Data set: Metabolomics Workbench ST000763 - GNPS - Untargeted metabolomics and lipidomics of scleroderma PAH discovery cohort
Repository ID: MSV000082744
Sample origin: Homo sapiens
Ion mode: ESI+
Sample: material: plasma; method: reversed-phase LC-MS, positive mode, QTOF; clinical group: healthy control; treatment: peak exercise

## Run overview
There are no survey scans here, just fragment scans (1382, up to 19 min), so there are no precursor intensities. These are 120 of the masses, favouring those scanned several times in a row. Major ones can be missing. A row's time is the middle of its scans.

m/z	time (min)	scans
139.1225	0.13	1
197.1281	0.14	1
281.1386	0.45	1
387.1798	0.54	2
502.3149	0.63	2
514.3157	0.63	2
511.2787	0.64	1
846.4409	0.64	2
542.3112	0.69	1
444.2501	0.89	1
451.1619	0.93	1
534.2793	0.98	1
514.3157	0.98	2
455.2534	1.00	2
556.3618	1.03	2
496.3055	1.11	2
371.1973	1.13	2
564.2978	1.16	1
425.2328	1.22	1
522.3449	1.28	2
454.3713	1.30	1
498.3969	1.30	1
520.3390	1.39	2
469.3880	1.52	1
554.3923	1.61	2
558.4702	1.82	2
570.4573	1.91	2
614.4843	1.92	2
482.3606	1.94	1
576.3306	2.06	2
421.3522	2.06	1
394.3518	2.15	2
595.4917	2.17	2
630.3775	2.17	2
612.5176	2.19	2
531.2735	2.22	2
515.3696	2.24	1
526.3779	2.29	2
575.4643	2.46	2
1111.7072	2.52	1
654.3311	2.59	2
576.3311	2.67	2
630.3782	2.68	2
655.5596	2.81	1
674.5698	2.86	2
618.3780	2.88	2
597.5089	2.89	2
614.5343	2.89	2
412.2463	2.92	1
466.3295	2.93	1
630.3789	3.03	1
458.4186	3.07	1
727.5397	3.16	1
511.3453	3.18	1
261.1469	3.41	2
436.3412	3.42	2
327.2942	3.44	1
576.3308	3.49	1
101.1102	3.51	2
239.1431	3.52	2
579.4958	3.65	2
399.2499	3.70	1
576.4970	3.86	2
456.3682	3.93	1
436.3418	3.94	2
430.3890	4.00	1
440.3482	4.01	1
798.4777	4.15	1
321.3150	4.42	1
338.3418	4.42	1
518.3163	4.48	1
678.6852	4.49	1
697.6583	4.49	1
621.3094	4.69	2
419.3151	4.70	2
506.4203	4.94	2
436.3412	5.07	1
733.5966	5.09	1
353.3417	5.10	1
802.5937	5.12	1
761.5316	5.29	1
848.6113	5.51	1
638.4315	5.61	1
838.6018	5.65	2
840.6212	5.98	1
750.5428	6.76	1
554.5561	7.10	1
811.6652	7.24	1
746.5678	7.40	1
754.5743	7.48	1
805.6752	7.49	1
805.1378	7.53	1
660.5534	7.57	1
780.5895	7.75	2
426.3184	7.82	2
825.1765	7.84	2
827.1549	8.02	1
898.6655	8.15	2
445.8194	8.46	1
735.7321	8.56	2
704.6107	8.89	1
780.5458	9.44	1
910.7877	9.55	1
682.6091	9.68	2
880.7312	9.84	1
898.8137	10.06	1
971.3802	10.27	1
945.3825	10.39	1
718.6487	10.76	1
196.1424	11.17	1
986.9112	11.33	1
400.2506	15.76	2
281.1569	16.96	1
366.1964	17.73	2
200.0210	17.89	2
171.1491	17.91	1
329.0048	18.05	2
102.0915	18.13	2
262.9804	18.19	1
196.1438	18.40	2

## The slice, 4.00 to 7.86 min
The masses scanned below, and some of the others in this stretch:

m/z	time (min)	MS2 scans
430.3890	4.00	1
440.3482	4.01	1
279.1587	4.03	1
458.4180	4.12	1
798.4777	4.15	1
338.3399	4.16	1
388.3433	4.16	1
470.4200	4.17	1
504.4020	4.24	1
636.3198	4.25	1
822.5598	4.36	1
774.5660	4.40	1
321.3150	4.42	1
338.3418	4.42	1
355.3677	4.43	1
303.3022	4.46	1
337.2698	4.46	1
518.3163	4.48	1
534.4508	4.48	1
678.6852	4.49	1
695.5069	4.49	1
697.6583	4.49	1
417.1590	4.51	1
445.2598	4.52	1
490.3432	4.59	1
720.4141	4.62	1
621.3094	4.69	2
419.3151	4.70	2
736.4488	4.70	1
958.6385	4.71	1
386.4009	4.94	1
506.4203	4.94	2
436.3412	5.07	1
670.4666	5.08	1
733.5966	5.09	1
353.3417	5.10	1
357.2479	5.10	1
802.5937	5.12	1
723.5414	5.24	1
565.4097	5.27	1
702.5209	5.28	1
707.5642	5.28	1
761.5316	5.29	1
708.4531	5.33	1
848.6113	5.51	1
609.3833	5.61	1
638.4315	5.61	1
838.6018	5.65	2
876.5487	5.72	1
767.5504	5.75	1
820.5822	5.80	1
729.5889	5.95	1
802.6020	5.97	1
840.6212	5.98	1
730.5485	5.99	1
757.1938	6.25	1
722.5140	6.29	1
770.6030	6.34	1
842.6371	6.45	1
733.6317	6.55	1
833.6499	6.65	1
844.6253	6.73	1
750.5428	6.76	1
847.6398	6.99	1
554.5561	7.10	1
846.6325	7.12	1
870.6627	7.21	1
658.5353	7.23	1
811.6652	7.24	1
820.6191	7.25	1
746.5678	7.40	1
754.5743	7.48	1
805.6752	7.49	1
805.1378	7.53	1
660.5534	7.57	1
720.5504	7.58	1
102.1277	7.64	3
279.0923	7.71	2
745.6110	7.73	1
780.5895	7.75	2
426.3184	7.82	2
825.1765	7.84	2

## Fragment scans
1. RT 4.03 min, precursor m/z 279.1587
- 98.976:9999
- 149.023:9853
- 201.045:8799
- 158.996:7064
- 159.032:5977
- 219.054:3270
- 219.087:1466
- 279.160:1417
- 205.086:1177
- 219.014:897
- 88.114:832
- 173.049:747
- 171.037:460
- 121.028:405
Tentative composition C16H23O4+. Possibly formed in the source. Some main peaks are unassigned, so the spectrum may be mixed.

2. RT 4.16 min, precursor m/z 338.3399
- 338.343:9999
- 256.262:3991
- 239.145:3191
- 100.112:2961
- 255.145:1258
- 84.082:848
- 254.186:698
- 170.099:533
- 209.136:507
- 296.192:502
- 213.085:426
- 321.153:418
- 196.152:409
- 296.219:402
Tentative composition C22H44NO+. This scan alone may not settle the call.

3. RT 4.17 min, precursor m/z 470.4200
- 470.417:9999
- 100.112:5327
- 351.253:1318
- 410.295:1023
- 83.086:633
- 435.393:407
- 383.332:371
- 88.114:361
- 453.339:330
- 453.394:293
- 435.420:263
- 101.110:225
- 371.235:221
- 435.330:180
Composition C28H56NO4+; not identified further. This scan alone may not settle the call. (p = 0.94).
Fragment ions:
- m/z 470.417 C28H56NO4+ (precursor)
- m/z 453.394 C28H53O4+ (loss of NH3)
- m/z 100.112 C6H14N+
- m/z 83.086 C6H11+

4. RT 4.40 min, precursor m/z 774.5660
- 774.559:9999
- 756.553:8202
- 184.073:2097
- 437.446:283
A weak lead: PC 34:2;O, C42H80NO9P, [M+H]+. This scan alone may not settle the call. (p = 0.69).
Fragment ions:
- m/z 774.559 C42H81NO9P+ (precursor)
- m/z 756.553 C42H79NO8P+ (loss of H2O)
- m/z 184.073 C5H15NO4P+

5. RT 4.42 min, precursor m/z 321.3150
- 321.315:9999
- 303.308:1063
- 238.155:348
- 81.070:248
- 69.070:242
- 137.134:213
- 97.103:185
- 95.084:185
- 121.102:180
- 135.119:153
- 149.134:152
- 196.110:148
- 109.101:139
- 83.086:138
Composition C22H41O+; not identified further.

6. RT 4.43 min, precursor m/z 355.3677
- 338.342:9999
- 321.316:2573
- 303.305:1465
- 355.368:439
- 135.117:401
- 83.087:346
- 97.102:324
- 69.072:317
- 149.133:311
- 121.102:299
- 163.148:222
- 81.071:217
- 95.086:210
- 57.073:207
Tentative composition C22H47N2O+. (p = 0.81).
Fragment ions:
- m/z 355.368 C22H47N2O+ (precursor)
- m/z 338.342 C22H44NO+ (loss of NH3)
- m/z 135.117 C10H15+

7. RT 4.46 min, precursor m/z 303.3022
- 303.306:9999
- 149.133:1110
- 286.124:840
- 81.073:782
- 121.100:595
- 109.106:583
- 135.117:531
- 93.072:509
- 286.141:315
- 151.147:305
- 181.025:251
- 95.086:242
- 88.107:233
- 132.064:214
Tentative composition C22H39+. Possibly formed in the source.

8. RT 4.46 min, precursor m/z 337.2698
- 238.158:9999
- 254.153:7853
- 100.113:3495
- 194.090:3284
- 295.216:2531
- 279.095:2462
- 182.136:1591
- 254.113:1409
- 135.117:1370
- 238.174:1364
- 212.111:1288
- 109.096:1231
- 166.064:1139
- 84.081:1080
Small ions: 135.117 C10H15+, 84.081 C5H10N+.

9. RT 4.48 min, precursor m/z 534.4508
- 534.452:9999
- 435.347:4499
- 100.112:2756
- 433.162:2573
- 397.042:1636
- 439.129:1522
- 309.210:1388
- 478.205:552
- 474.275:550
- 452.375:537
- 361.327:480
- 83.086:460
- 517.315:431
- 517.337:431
Tentative composition C33H60NO4+.

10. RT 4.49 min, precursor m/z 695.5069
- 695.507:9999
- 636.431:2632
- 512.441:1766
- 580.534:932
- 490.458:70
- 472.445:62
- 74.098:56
Composition C37H73N2NaO6P+; not identified further. This scan alone may not settle the call.

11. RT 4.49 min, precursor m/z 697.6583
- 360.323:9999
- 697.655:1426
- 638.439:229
Tentative composition C44H86N2NaO2+. (p = 0.74).
Fragment ions:
- m/z 697.655 C44H86N2NaO2+ (precursor)
- m/z 360.323 C22H43NNaO+

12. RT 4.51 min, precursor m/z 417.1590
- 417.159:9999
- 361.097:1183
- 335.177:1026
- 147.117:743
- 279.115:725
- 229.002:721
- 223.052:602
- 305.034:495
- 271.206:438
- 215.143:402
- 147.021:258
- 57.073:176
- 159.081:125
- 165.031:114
[M+H]+ of C19H30O6P2, probably CC(C)(C)c1ccc(OP2OCC3(COP(O)OC3)CO2)c(C(C)(C)C)c1. (p = 0.79). Class: Benzene and substituted derivatives.
Possible structures for C19H30O6P2 [M+H]+ (probability):
- CC(C)(C)c1ccc(OP2OCC3(COP(O)OC3)CO2)c(C(C)(C)C)c1 (0.79)
- not listed (0.21)
Fragment ions:
- m/z 417.159 C19H31O6P2+ (precursor)
- m/z 361.097 C15H23O6P2+ (loss of C4H8)
- m/z 335.177 C19H28O3P+ (loss of H3O3P)
- m/z 305.034 C11H15O6P2+ (loss of C8H16)
- m/z 279.115 C15H20O3P+ (loss of C4H11O3P)
- m/z 229.002 C5H11O6P2+ from *OP1OCC2(COP(O)OC2)CO1
- m/z 223.052 C11H12O3P+ (loss of C8H19O3P)
- m/z 215.143 C15H19O+
- m/z 159.081 C11H11O+
- m/z 147.117 C11H15+
- m/z 147.021 C5H8O3P+

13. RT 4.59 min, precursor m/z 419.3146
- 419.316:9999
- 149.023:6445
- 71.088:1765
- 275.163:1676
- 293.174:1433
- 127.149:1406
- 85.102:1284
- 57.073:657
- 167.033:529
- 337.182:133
Composition C26H43O4+; not identified further. (p = 0.98). Class: Benzene and substituted derivatives. This scan alone may not settle the call.
Possible structures for C26H42O4 [M+H]+ (probability):
- Diisononyl phthalate, CC(C)CCCCCCOC(=O)c1ccccc1C(=O)OCCCCCCC(C)C (0.25)
- bis(3,4,4-trimethylhexyl) benzene-1,2-dicarboxylate, CCC(C)(C)C(C)CCOC(=O)c1ccccc1C(=O)OCCC(C)C(C)(C)CC (0.07)
- bis(4,5-dimethylheptyl) benzene-1,2-dicarboxylate, CCC(C)C(C)CCCOC(=O)c1ccccc1C(=O)OCCCC(C)C(C)CC (0.07)
- not listed (0.61)
Fragment ions:
- m/z 419.316 C26H43O4+ (precursor)
- m/z 293.174 C17H25O4+ (loss of C9H18)
- m/z 275.163 C17H23O3+ (loss of C9H20O)
- m/z 167.033 C8H7O4+
- m/z 149.023 C8H5O3+

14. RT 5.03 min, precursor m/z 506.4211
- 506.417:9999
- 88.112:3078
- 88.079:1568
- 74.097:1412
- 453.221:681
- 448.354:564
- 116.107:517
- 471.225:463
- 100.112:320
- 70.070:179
Small ions: 100.112 C6H14N+, 88.112 C5H14N+, 74.097 C4H12N+.

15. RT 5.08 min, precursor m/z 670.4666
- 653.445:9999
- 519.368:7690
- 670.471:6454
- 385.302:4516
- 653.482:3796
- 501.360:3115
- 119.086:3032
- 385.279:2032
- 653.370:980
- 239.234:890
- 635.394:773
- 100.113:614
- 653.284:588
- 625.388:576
Small ions: 119.086 C9H11+, 100.113 C6H14N+.

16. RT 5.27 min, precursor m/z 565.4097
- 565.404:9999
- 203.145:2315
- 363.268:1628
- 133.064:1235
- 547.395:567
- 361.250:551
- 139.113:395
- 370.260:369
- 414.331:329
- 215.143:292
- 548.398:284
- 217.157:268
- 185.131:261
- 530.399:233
No annotation.

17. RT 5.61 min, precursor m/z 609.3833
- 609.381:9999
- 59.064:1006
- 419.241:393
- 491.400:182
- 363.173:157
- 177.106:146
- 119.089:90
Tentative composition C36H54N2O4P+. Another ion of the same compound would help confirm this.

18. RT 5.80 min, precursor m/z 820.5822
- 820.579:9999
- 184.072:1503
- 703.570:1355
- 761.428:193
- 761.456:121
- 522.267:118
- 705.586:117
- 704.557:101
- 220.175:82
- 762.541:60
Tentative composition C47H83NO8P+.

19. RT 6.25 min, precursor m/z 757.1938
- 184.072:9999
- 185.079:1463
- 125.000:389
Candidate ion formulas, none certain: C34H38NaO18+, score 0.22.

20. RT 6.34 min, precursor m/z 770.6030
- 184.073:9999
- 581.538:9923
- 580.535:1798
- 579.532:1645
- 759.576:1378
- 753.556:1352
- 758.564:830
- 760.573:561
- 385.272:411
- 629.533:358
ether phosphatidylcholine; PC O-36:3; C44H84NO7P; [M+H]+.
Fragment ions:
- m/z 579.532 C37H71O4+ (loss of C7H14NO3P)
- m/z 184.073 C5H15NO4P+

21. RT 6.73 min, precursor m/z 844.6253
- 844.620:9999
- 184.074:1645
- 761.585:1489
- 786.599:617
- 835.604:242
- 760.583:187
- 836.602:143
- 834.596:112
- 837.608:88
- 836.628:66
ether phosphatidylcholine; PC O-42:8; C50H86NO7P; [M+H]+.
Fragment ions:
- m/z 844.620 C50H87NO7P+ (precursor)
- m/z 761.585 C46H82O6P+ (loss of C4H5NO)
- m/z 184.074 C5H15NO4P+

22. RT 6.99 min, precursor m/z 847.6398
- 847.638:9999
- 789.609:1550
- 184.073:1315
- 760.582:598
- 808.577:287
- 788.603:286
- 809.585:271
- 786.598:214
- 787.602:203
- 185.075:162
Tentative composition C50H89NO7P+. What was isolated is the M+1 isotope of that ion.

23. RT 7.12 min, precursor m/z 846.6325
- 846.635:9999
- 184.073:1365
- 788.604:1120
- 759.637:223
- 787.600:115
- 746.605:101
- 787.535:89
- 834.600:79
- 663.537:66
[M+H]+ of PC O-42:7, C50H88NO7P (rule-based lipid annotation).
Fragment ions:
- m/z 846.635 C50H89NO7P+ (precursor)
- m/z 788.604 C48H85O6P+•
- m/z 787.600 C48H84O6P+ (loss of C2H5NO)
- m/z 184.073 C5H15NO4P+

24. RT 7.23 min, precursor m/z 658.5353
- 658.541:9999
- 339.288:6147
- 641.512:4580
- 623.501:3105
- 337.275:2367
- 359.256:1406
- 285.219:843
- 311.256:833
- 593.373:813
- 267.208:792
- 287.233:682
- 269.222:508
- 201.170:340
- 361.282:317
Composition C41H72NO5+; not identified further. (p = 1.00). Class: Glycerolipids.
Fragment ions:
- m/z 658.541 C41H72NO5+ (precursor)
- m/z 641.512 C41H69O5+ (loss of NH3)
- m/z 623.501 C41H67O4+ (loss of H2O + NH3)
- m/z 359.256 C23H35O3+
- m/z 339.288 C21H39O3+
- m/z 311.256 C19H35O3+

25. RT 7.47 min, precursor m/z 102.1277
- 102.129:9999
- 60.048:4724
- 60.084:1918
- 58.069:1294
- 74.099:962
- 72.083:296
Tentative composition C6H16N+.

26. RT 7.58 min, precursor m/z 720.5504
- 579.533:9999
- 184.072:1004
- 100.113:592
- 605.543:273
Composition C39H79NO8P+; not identified further. (p = 1.00). Class: Glycerophospholipids.
Fragment ions:
- m/z 579.533 C37H71O4+ (loss of C2H8NO4P)
- m/z 100.113 C6H14N+

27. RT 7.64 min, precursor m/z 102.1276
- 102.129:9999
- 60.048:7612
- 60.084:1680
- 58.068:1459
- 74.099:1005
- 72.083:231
Tentative composition C6H16N+. Some main peaks are unassigned, so the spectrum may be mixed.

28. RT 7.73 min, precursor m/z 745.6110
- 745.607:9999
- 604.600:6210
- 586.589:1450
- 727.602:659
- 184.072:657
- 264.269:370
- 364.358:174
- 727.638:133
Candidate ion formulas, none certain: C45H81N2O6+, score 0.14. Precursor loses H2O to 727.602.

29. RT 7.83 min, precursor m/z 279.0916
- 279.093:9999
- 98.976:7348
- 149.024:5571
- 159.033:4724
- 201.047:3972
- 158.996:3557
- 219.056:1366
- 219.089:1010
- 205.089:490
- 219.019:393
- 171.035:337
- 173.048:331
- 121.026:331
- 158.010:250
Reads as metal adduct ion. (p = 0.56)

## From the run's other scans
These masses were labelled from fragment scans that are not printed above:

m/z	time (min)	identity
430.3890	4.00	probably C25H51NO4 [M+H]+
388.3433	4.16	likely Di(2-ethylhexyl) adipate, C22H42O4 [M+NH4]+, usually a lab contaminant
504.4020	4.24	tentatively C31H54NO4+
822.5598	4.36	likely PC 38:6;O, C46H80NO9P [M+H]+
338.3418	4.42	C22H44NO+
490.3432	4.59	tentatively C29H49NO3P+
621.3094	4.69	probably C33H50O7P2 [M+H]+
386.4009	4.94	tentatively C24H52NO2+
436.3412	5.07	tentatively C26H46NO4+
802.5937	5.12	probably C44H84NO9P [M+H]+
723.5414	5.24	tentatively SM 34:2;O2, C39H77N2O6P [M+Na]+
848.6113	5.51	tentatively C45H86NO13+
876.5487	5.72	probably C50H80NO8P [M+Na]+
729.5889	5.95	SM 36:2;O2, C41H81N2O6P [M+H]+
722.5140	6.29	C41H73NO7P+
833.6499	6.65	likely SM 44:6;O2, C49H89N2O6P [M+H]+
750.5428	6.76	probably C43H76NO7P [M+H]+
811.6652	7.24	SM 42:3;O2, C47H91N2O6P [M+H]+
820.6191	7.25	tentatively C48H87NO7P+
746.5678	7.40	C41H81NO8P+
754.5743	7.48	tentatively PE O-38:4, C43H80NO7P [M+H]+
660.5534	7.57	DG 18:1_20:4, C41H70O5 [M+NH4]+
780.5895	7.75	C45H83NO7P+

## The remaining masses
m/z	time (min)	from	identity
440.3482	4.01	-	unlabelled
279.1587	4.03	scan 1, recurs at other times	tentatively C16H23O4+ (the spectrum may be mixed) (perhaps background, or a peak's tail)
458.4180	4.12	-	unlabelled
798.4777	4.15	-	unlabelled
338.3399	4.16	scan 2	tentatively C22H44NO+
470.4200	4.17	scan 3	probably C28H56NO4+
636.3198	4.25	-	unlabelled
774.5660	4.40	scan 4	tentatively PC 34:2;O, C42H80NO9P [M+H]+
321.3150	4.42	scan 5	probably C22H41O+
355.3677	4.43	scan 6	tentatively C22H47N2O+
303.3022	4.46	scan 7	tentatively C22H39+
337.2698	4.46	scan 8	unlabelled
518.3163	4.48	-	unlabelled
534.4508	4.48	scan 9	tentatively C33H60NO4+
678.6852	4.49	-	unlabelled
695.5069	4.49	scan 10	probably C37H73N2NaO6P+
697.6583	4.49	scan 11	tentatively C44H86N2NaO2+
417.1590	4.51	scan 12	likely CC(C)(C)c1ccc(OP2OCC3(COP(O)OC3)CO2)c(C(C)(C)C)c1, C19H30O6P2 [M+H]+, usually a lab contaminant
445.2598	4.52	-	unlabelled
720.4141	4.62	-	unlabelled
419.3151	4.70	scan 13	probably C26H43O4+
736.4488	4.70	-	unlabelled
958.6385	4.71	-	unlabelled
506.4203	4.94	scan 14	unlabelled
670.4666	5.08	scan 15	unlabelled
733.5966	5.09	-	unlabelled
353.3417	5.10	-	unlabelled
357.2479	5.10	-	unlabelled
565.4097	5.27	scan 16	unlabelled
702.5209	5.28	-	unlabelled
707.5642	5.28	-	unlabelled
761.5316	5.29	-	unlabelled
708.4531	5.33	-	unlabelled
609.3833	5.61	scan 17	tentatively C36H54N2O4P+
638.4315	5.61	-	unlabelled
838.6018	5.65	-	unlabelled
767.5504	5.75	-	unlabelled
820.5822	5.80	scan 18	tentatively C47H83NO8P+
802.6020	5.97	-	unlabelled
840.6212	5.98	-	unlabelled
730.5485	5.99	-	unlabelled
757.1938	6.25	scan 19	unlabelled
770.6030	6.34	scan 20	PC O-36:3, C44H84NO7P [M+H]+
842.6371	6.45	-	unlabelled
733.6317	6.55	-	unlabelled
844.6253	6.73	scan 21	PC O-42:8, C50H86NO7P [M+H]+
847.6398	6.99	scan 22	perhaps an isotope peak of C50H89NO7P+
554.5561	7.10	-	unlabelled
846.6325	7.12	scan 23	PC O-42:7, C50H88NO7P [M+H]+
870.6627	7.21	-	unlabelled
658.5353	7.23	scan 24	C41H72NO5+
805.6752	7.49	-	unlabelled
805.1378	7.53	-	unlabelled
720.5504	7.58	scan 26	C39H79NO8P+
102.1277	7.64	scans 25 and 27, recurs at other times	tentatively C6H16N+ (perhaps background, or a peak's tail)
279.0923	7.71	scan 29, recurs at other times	probably a metal adduct ion (perhaps background, or a peak's tail)
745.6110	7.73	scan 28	unlabelled
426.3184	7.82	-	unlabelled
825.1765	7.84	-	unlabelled